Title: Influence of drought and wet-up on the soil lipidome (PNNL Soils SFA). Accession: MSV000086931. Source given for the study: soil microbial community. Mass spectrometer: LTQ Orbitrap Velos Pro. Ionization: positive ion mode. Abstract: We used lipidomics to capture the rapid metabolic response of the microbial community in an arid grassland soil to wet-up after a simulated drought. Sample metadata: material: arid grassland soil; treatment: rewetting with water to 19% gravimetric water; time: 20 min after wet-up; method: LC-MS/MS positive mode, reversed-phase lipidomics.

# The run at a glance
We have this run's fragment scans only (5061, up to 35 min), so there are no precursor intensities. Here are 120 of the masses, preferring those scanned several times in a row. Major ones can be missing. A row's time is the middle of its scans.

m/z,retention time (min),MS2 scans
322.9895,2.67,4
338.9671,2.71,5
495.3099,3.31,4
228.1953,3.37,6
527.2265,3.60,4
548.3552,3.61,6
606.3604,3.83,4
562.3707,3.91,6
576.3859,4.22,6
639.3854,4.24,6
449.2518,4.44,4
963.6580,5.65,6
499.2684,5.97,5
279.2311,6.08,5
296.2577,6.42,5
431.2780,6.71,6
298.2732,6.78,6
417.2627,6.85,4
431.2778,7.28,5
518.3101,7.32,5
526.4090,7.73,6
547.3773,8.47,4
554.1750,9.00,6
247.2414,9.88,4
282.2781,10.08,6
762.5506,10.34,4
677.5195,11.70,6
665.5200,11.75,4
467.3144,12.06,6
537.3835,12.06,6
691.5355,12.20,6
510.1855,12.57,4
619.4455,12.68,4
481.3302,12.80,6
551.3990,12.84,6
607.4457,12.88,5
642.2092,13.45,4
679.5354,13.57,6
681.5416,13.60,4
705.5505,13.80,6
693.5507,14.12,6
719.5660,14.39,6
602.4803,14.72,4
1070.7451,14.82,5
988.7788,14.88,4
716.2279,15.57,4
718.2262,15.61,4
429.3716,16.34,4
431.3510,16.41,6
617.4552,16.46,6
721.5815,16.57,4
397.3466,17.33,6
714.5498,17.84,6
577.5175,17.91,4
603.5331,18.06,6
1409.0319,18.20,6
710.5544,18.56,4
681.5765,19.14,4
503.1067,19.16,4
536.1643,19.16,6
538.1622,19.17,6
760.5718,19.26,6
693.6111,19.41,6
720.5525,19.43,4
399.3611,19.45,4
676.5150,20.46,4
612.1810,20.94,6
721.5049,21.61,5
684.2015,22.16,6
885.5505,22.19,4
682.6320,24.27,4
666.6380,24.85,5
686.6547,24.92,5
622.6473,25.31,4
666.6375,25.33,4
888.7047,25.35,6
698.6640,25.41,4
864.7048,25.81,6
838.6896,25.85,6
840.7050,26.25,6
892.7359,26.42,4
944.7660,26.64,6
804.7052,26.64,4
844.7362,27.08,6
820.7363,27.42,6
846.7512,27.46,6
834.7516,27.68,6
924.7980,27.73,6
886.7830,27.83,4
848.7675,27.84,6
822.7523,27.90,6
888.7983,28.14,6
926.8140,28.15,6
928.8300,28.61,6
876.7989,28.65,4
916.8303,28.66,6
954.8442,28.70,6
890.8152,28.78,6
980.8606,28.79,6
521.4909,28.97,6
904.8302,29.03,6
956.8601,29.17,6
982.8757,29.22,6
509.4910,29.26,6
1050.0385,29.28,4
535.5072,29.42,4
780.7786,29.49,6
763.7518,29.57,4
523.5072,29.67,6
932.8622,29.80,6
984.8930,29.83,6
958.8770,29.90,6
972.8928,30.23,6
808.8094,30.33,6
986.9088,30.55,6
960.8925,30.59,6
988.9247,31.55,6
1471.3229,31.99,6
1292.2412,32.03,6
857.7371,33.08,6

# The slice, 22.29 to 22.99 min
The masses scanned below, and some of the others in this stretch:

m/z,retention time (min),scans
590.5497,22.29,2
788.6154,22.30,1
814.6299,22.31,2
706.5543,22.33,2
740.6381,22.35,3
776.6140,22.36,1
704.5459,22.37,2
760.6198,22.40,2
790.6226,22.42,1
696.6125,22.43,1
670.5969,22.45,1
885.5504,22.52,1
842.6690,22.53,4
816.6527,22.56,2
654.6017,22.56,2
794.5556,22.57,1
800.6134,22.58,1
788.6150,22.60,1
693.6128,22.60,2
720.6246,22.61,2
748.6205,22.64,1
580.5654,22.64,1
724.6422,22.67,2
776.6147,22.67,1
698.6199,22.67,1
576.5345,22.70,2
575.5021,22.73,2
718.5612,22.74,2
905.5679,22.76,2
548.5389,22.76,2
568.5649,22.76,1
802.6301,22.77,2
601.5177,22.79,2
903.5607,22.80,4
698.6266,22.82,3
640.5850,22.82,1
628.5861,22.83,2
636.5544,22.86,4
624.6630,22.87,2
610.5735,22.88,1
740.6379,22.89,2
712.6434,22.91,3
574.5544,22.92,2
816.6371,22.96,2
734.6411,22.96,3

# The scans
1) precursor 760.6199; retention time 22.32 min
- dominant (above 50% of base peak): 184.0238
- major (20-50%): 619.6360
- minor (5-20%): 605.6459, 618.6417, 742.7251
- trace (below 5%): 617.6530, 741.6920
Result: Best ion formula, uncertain: C43H87NO7P+. A better scan would help confirm this.

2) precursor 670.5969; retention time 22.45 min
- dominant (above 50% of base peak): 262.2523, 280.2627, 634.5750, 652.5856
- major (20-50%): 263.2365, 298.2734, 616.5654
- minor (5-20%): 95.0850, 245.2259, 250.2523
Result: Tentatively the lipid Cer 40:1;O5 (C40H79NO6, [M+H]+).
Assigned peaks: m/z 95.0850 C7H11+; m/z 245.2259 C18H29+; m/z 250.2523 C17H32N+; m/z 262.2523 C18H32N+; m/z 263.2365 C18H31O+; m/z 280.2627 C18H34NO+; m/z 298.2734 C18H36NO2+; m/z 616.5654 C40H74NO3+ (loss of 3 H2O); m/z 634.5750 C40H76NO4+ (loss of 2 H2O); m/z 652.5856 C40H78NO5+ (loss of H2O)

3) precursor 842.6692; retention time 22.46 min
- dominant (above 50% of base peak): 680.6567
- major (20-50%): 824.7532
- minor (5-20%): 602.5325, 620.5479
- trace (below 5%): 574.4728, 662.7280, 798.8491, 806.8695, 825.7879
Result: Best ion formula, uncertain: C48H92NO10+. A better scan would help confirm this.

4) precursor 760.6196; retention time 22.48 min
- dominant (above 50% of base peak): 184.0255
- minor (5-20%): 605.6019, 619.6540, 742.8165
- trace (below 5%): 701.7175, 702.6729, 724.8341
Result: Best ion formula, uncertain: C43H87NO7P+. A better scan would help confirm this.

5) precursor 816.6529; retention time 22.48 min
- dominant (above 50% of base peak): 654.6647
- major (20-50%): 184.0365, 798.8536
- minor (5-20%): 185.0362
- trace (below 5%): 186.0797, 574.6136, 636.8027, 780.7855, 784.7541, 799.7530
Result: Best ion formula, uncertain: C46H90NO10+. A better scan would help confirm this.

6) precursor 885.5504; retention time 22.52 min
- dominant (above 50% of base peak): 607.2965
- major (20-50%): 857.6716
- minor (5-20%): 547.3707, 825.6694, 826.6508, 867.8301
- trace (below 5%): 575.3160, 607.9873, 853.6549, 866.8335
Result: Best ion formula, uncertain: C55H73N4O6+. A better scan would help confirm this.

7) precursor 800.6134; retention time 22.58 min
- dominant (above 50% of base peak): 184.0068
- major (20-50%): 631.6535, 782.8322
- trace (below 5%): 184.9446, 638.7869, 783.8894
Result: Best ion formula, uncertain: C45H87NO8P+.

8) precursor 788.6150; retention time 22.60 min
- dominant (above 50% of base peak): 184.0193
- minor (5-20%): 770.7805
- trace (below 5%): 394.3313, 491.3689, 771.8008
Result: Best ion formula, uncertain: C44H87NO8P+. Some main peaks are unassigned, so the spectrum may be mixed.

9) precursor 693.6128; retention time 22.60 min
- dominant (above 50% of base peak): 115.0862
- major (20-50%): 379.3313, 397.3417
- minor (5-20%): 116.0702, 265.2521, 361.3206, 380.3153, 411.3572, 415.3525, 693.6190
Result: C42H81N2O5+; most likely C42H80N2O5 as [M+H]+. No structure assigned. Likely class: Carboxylic acids and derivatives.
Chance of each structure for C42H80N2O5 [M+H]+: CCCCCCCCCCCCCCCC(CC(=O)NC(CCCN)C(=O)O)OC(=O)CCCCCCCCCC1CC1CCCCCC (0.24); CCCCCCCCCC=CCCCCCCCC(=O)OC(CCCCCCCCC)CCCCCCCC(=O)NC(CCCN)C(=O)O (0.03); CCCCCCCCC=CCCCCCCCCC(=O)OC(CCCCCCCCCCCCCCC)CC(=O)NC(CCCN)C(=O)O (in silico) (0.03); other (0.70)
Assigned peaks: m/z 115.0862 C5H11N2O+; m/z 116.0702 C5H10NO2+; m/z 265.2521 C18H33O+; m/z 361.3206 C23H41N2O+; m/z 379.3313 C23H43N2O2+; m/z 380.3153 C23H42NO3+; m/z 397.3417 C23H45N2O3+; m/z 411.3572 C24H47N2O3+; m/z 415.3525 C23H47N2O4+; m/z 693.6190 precursor

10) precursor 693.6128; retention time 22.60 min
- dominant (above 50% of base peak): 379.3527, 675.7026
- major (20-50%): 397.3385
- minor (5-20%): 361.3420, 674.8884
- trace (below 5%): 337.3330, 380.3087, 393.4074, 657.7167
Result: Best ion formula, uncertain: C42H81N2O5+. A better scan would help confirm this. Some main peaks are unassigned, so the spectrum may be mixed.

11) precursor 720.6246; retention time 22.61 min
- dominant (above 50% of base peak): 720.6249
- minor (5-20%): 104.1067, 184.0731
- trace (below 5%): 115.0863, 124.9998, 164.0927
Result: Tentatively the lipid LPC O-33:0 (C41H86NO6P, [M+H]+).
Assigned peaks: m/z 104.1067 C5H14NO+; m/z 184.0731 C5H15NO4P+; m/z 720.6249 precursor

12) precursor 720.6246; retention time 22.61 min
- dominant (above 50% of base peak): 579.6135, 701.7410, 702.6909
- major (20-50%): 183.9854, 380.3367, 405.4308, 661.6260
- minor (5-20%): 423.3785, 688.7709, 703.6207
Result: Best ion formula, uncertain: C41H87NO6P+. A better scan would help confirm this.

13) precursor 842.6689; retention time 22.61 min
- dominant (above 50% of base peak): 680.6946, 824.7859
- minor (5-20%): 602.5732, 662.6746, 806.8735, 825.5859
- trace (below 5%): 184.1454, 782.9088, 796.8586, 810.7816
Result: Best ion formula, uncertain: C48H92NO10+. A better scan would help confirm this.

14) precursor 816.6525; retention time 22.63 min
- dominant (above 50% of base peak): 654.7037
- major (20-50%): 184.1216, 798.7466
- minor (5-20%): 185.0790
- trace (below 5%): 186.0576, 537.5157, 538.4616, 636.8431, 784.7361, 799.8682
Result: Best ion formula, uncertain: C46H90NO10+. A better scan would help confirm this. Some main peaks are unassigned, so the spectrum may be mixed.

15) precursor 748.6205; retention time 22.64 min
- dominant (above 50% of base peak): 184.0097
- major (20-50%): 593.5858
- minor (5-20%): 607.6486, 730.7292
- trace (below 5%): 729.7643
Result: Composition C42H87NO7P+; not identified further. A better scan would help confirm this. Some main peaks are unassigned, so the spectrum may be mixed.

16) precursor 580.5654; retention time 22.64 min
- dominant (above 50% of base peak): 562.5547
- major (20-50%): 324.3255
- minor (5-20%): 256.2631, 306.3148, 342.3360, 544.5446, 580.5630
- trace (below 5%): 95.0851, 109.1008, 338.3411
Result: Tentatively the lipid Cer 37:1;O2 (C37H73NO3, [M+H]+).
Assigned peaks: m/z 256.2631 C16H34NO+; m/z 306.3148 C21H40N+; m/z 324.3255 C21H42NO+; m/z 342.3360 C21H44NO2+; m/z 544.5446 C37H70NO+ (loss of 2 H2O); m/z 562.5547 C37H72NO2+ (loss of H2O); m/z 580.5630 precursor

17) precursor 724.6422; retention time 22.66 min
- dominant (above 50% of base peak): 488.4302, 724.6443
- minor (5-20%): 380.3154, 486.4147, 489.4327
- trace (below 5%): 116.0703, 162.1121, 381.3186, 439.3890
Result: Level 4: C44H86NO6+.
Assigned peaks: m/z 380.3154 C23H42NO3+; m/z 486.4147 C28H56NO5+; m/z 488.4302 C28H58NO5+; m/z 724.6443 precursor

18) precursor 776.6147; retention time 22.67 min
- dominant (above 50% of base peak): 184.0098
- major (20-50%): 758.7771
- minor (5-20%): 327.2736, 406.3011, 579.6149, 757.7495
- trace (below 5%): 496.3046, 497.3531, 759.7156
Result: Best ion formula, uncertain: C43H87NO8P+. A better scan would help confirm this.

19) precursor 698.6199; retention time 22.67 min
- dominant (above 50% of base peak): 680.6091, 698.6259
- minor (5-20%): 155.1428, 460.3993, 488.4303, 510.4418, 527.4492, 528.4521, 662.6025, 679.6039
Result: Likely inorganic or metal-containing ion. A better scan would help confirm this.

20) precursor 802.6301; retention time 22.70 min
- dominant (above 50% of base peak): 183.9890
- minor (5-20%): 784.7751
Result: Best ion formula, uncertain: C45H89NO8P+.

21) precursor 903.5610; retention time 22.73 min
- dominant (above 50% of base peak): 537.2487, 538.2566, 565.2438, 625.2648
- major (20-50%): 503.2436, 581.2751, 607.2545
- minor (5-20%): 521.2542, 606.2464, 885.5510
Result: Tentatively C=Cc1c(C)c2cc3nc(c4c5nc(cc6[nH]c(cc1[nH]2)c(C)c6CC)C(C)=C5C(=O)OC4(O)C(=O)OC)C(CCC(=O)OCC=C(C)CCCC(C)CCCC(C)CCCC(C)C)C3C or a related isomer (C55H74N4O7, [M+H]+). Likely class: Tetrapyrroles and derivatives.
Assigned peaks: m/z 537.2487 C32H33N4O4+; m/z 538.2566 C34H36NO5+; m/z 565.2438 C33H33N4O5+; m/z 581.2751 C34H37N4O5+; m/z 606.2464 C37H36NO7+; m/z 607.2545 C35H35N4O6+; m/z 625.2648 C35H37N4O7+; m/z 885.5510 C55H73N4O6+ (loss of H2O)

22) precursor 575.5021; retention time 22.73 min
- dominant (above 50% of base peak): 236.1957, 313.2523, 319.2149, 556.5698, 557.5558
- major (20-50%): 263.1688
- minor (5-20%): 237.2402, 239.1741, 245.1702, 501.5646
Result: Composition C37H67O4+; not identified further. A better scan would help confirm this. Some main peaks are unassigned, so the spectrum may be mixed.

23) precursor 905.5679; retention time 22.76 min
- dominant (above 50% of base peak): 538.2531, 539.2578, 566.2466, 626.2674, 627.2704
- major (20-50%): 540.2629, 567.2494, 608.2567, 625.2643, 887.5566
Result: Tentatively C=Cc1c(C)c2cc3nc(c4c5nc(cc6[nH]c(cc1[nH]2)c(C)c6CC)C(C)=C5C(=O)OC4(O)C(=O)OC)C(CCC(=O)OCC=C(C)CCCC(C)CCCC(C)CCCC(C)C)C3C or a related isomer (C55H74N4O7, [M+H]+). The selected precursor is its M+2 isotope peak.

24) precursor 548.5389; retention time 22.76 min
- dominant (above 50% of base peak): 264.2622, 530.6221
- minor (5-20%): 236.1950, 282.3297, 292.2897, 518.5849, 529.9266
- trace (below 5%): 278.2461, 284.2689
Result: Composition C36H70NO2+; not identified further. A better scan would help confirm this. Some main peaks are unassigned, so the spectrum may be mixed.

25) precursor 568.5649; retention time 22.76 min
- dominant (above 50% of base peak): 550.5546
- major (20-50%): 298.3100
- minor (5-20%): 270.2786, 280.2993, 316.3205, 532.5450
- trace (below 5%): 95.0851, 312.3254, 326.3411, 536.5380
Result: Tentatively the lipid Cer 36:0;O2 (C36H73NO3, [M+H]+).
Assigned peaks: m/z 270.2786 C17H36NO+; m/z 280.2993 C19H38N+; m/z 298.3100 C19H40NO+; m/z 316.3205 C19H42NO2+; m/z 326.3411 C21H44NO+; m/z 532.5450 C36H70NO+ (loss of 2 H2O); m/z 550.5546 C36H72NO2+ (loss of H2O)

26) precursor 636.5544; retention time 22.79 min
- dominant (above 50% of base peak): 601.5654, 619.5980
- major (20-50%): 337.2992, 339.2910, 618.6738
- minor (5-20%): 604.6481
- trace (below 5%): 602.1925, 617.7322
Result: Best ion formula, uncertain: C39H74NO5+. Some main peaks are unassigned, so the spectrum may be mixed.

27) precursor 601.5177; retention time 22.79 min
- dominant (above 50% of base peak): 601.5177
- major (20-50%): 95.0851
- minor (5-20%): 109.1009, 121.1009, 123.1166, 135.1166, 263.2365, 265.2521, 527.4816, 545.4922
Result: Best ion formula, uncertain: C39H69O4+.
Assigned peaks: m/z 95.0851 C7H11+; m/z 109.1009 C8H13+; m/z 121.1009 C9H13+; m/z 123.1166 C9H15+; m/z 135.1166 C10H15+; m/z 263.2365 C18H31O+; m/z 265.2521 C18H33O+; m/z 527.4816 C36H63O2+ (loss of C3H6O2); m/z 545.4922 C36H65O3+ (loss of C3H4O); m/z 601.5177 precursor

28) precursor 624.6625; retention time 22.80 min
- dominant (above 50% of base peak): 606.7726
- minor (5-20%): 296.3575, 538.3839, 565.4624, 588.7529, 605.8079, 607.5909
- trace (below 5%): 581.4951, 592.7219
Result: Likely inorganic or metal-containing ion. A better scan would help confirm this.

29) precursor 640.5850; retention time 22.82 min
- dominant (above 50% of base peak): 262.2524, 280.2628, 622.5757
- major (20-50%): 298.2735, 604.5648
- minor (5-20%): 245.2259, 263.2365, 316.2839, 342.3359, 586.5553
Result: Tentatively the lipid Cer 39:1;O4 (C39H77NO5, [M+H]+).
Assigned peaks: m/z 245.2259 C18H29+; m/z 262.2524 C18H32N+; m/z 263.2365 C18H31O+; m/z 280.2628 C18H34NO+; m/z 298.2735 C18H36NO2+; m/z 316.2839 C18H38NO3+; m/z 342.3359 C21H44NO2+; m/z 586.5553 C39H72NO2+ (loss of 3 H2O); m/z 604.5648 C39H74NO3+ (loss of 2 H2O); m/z 622.5757 C39H76NO4+ (loss of H2O)

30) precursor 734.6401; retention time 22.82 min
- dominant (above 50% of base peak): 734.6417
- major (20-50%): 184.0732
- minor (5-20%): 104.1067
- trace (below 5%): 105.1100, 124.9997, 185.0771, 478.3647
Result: Tentatively the lipid PC O-34:0 (C42H88NO6P, [M+H]+).
Assigned peaks: m/z 104.1067 C5H14NO+; m/z 184.0732 C5H15NO4P+; m/z 734.6417 precursor

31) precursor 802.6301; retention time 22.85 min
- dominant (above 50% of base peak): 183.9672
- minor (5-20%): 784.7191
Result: Best ion formula, uncertain: C45H89NO8P+. A better scan would help confirm this. Some main peaks are unassigned, so the spectrum may be mixed.

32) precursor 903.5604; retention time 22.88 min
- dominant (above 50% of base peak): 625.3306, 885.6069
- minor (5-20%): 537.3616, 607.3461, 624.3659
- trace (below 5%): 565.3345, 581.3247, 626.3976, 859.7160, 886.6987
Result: Best ion formula, uncertain: C55H75N4O7+. A better scan would help confirm this.
Assigned peaks: m/z 537.3616 C28H49N4O6+; m/z 607.3461 C34H47N4O6+; m/z 624.3659 C40H50NO5+; m/z 625.3306 C43H45O4+

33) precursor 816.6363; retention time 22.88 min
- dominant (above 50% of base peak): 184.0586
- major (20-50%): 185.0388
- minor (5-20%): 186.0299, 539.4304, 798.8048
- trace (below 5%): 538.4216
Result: Best ion formula, uncertain: C46H89NO8P+. The selected precursor is its M+2 isotope peak.

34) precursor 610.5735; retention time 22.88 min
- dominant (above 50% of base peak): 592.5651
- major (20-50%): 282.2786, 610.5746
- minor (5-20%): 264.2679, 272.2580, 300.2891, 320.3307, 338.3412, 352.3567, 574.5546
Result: Best ion formula, uncertain: C38H76NO4+.
Assigned peaks: m/z 264.2679 C18H34N+; m/z 272.2580 C16H34NO2+; m/z 282.2786 C18H36NO+; m/z 300.2891 C18H38NO2+; m/z 320.3307 C22H42N+; m/z 338.3412 C22H44NO+; m/z 352.3567 C23H46NO+; m/z 574.5546 C38H72NO2+ (loss of 2 H2O); m/z 592.5651 C38H74NO3+ (loss of H2O); m/z 610.5746 precursor

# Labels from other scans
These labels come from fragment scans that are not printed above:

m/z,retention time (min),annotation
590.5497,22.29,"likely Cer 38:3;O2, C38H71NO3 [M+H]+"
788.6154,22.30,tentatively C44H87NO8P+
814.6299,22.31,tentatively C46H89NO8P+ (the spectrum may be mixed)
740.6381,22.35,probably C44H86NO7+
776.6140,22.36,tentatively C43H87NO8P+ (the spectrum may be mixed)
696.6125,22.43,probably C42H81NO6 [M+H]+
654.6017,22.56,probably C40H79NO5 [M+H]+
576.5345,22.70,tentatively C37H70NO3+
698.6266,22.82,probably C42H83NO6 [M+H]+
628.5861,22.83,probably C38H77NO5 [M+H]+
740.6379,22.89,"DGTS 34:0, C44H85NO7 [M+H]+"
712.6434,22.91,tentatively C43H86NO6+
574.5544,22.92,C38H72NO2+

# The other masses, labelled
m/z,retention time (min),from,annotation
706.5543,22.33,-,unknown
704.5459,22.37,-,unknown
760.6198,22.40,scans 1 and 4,tentatively C43H87NO7P+
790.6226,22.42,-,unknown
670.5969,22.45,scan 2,"tentatively Cer 40:1;O5, C40H79NO6 [M+H]+"
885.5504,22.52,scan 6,tentatively C55H73N4O6+
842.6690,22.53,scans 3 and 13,tentatively C48H92NO10+
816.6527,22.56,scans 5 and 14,tentatively C46H90NO10+
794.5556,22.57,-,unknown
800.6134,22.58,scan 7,tentatively C45H87NO8P+
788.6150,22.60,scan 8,tentatively C44H87NO8P+ (the spectrum may be mixed)
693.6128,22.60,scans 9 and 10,probably C42H80N2O5 [M+H]+
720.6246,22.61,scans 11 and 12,"tentatively LPC O-33:0, C41H86NO6P [M+H]+"
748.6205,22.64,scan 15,probably C42H87NO7P+ (the spectrum may be mixed)
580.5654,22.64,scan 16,"tentatively Cer 37:1;O2, C37H73NO3 [M+H]+"
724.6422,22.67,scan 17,C44H86NO6+
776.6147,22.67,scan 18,tentatively C43H87NO8P+
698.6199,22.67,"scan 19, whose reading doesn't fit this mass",unknown
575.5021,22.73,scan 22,probably C37H67O4+ (the spectrum may be mixed)
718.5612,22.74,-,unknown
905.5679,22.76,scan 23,perhaps an isotope peak of C55H75N4O7+
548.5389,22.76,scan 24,probably C36H70NO2+ (the spectrum may be mixed)
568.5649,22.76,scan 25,"tentatively Cer 36:0;O2, C36H73NO3 [M+H]+"
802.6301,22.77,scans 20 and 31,tentatively C45H89NO8P+
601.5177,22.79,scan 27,tentatively C39H69O4+
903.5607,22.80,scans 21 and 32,"tentatively C=Cc1c(C)c2cc3nc(c4c5nc(cc6[nH]c(cc1[nH]2)c(C)c6CC)C(C)=C5C(=O)OC4(O)C(=O)OC)C(CCC(=O)OCC=C(C)CCCC(C)CCCC(C)CCCC(C)C)C3C or an isomer, C55H74N4O7 [M+H]+"
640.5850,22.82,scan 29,"tentatively Cer 39:1;O4, C39H77NO5 [M+H]+"
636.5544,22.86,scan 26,tentatively C39H74NO5+ (the spectrum may be mixed)
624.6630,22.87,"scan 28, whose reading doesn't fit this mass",unknown
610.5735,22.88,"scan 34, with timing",probably [M+H-H2O]+ of the molecule that gives 628.5861 (C38H77NO5)
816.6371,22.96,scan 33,perhaps an isotope peak of C46H89NO8P+
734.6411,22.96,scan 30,"tentatively PC O-34:0, C42H88NO6P [M+H]+"

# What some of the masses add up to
- At 22.83 min, 2 masses probably come from one molecule, C38H77NO5: 628.5861 [M+H]+ and 610.5735 [M+H-H2O]+.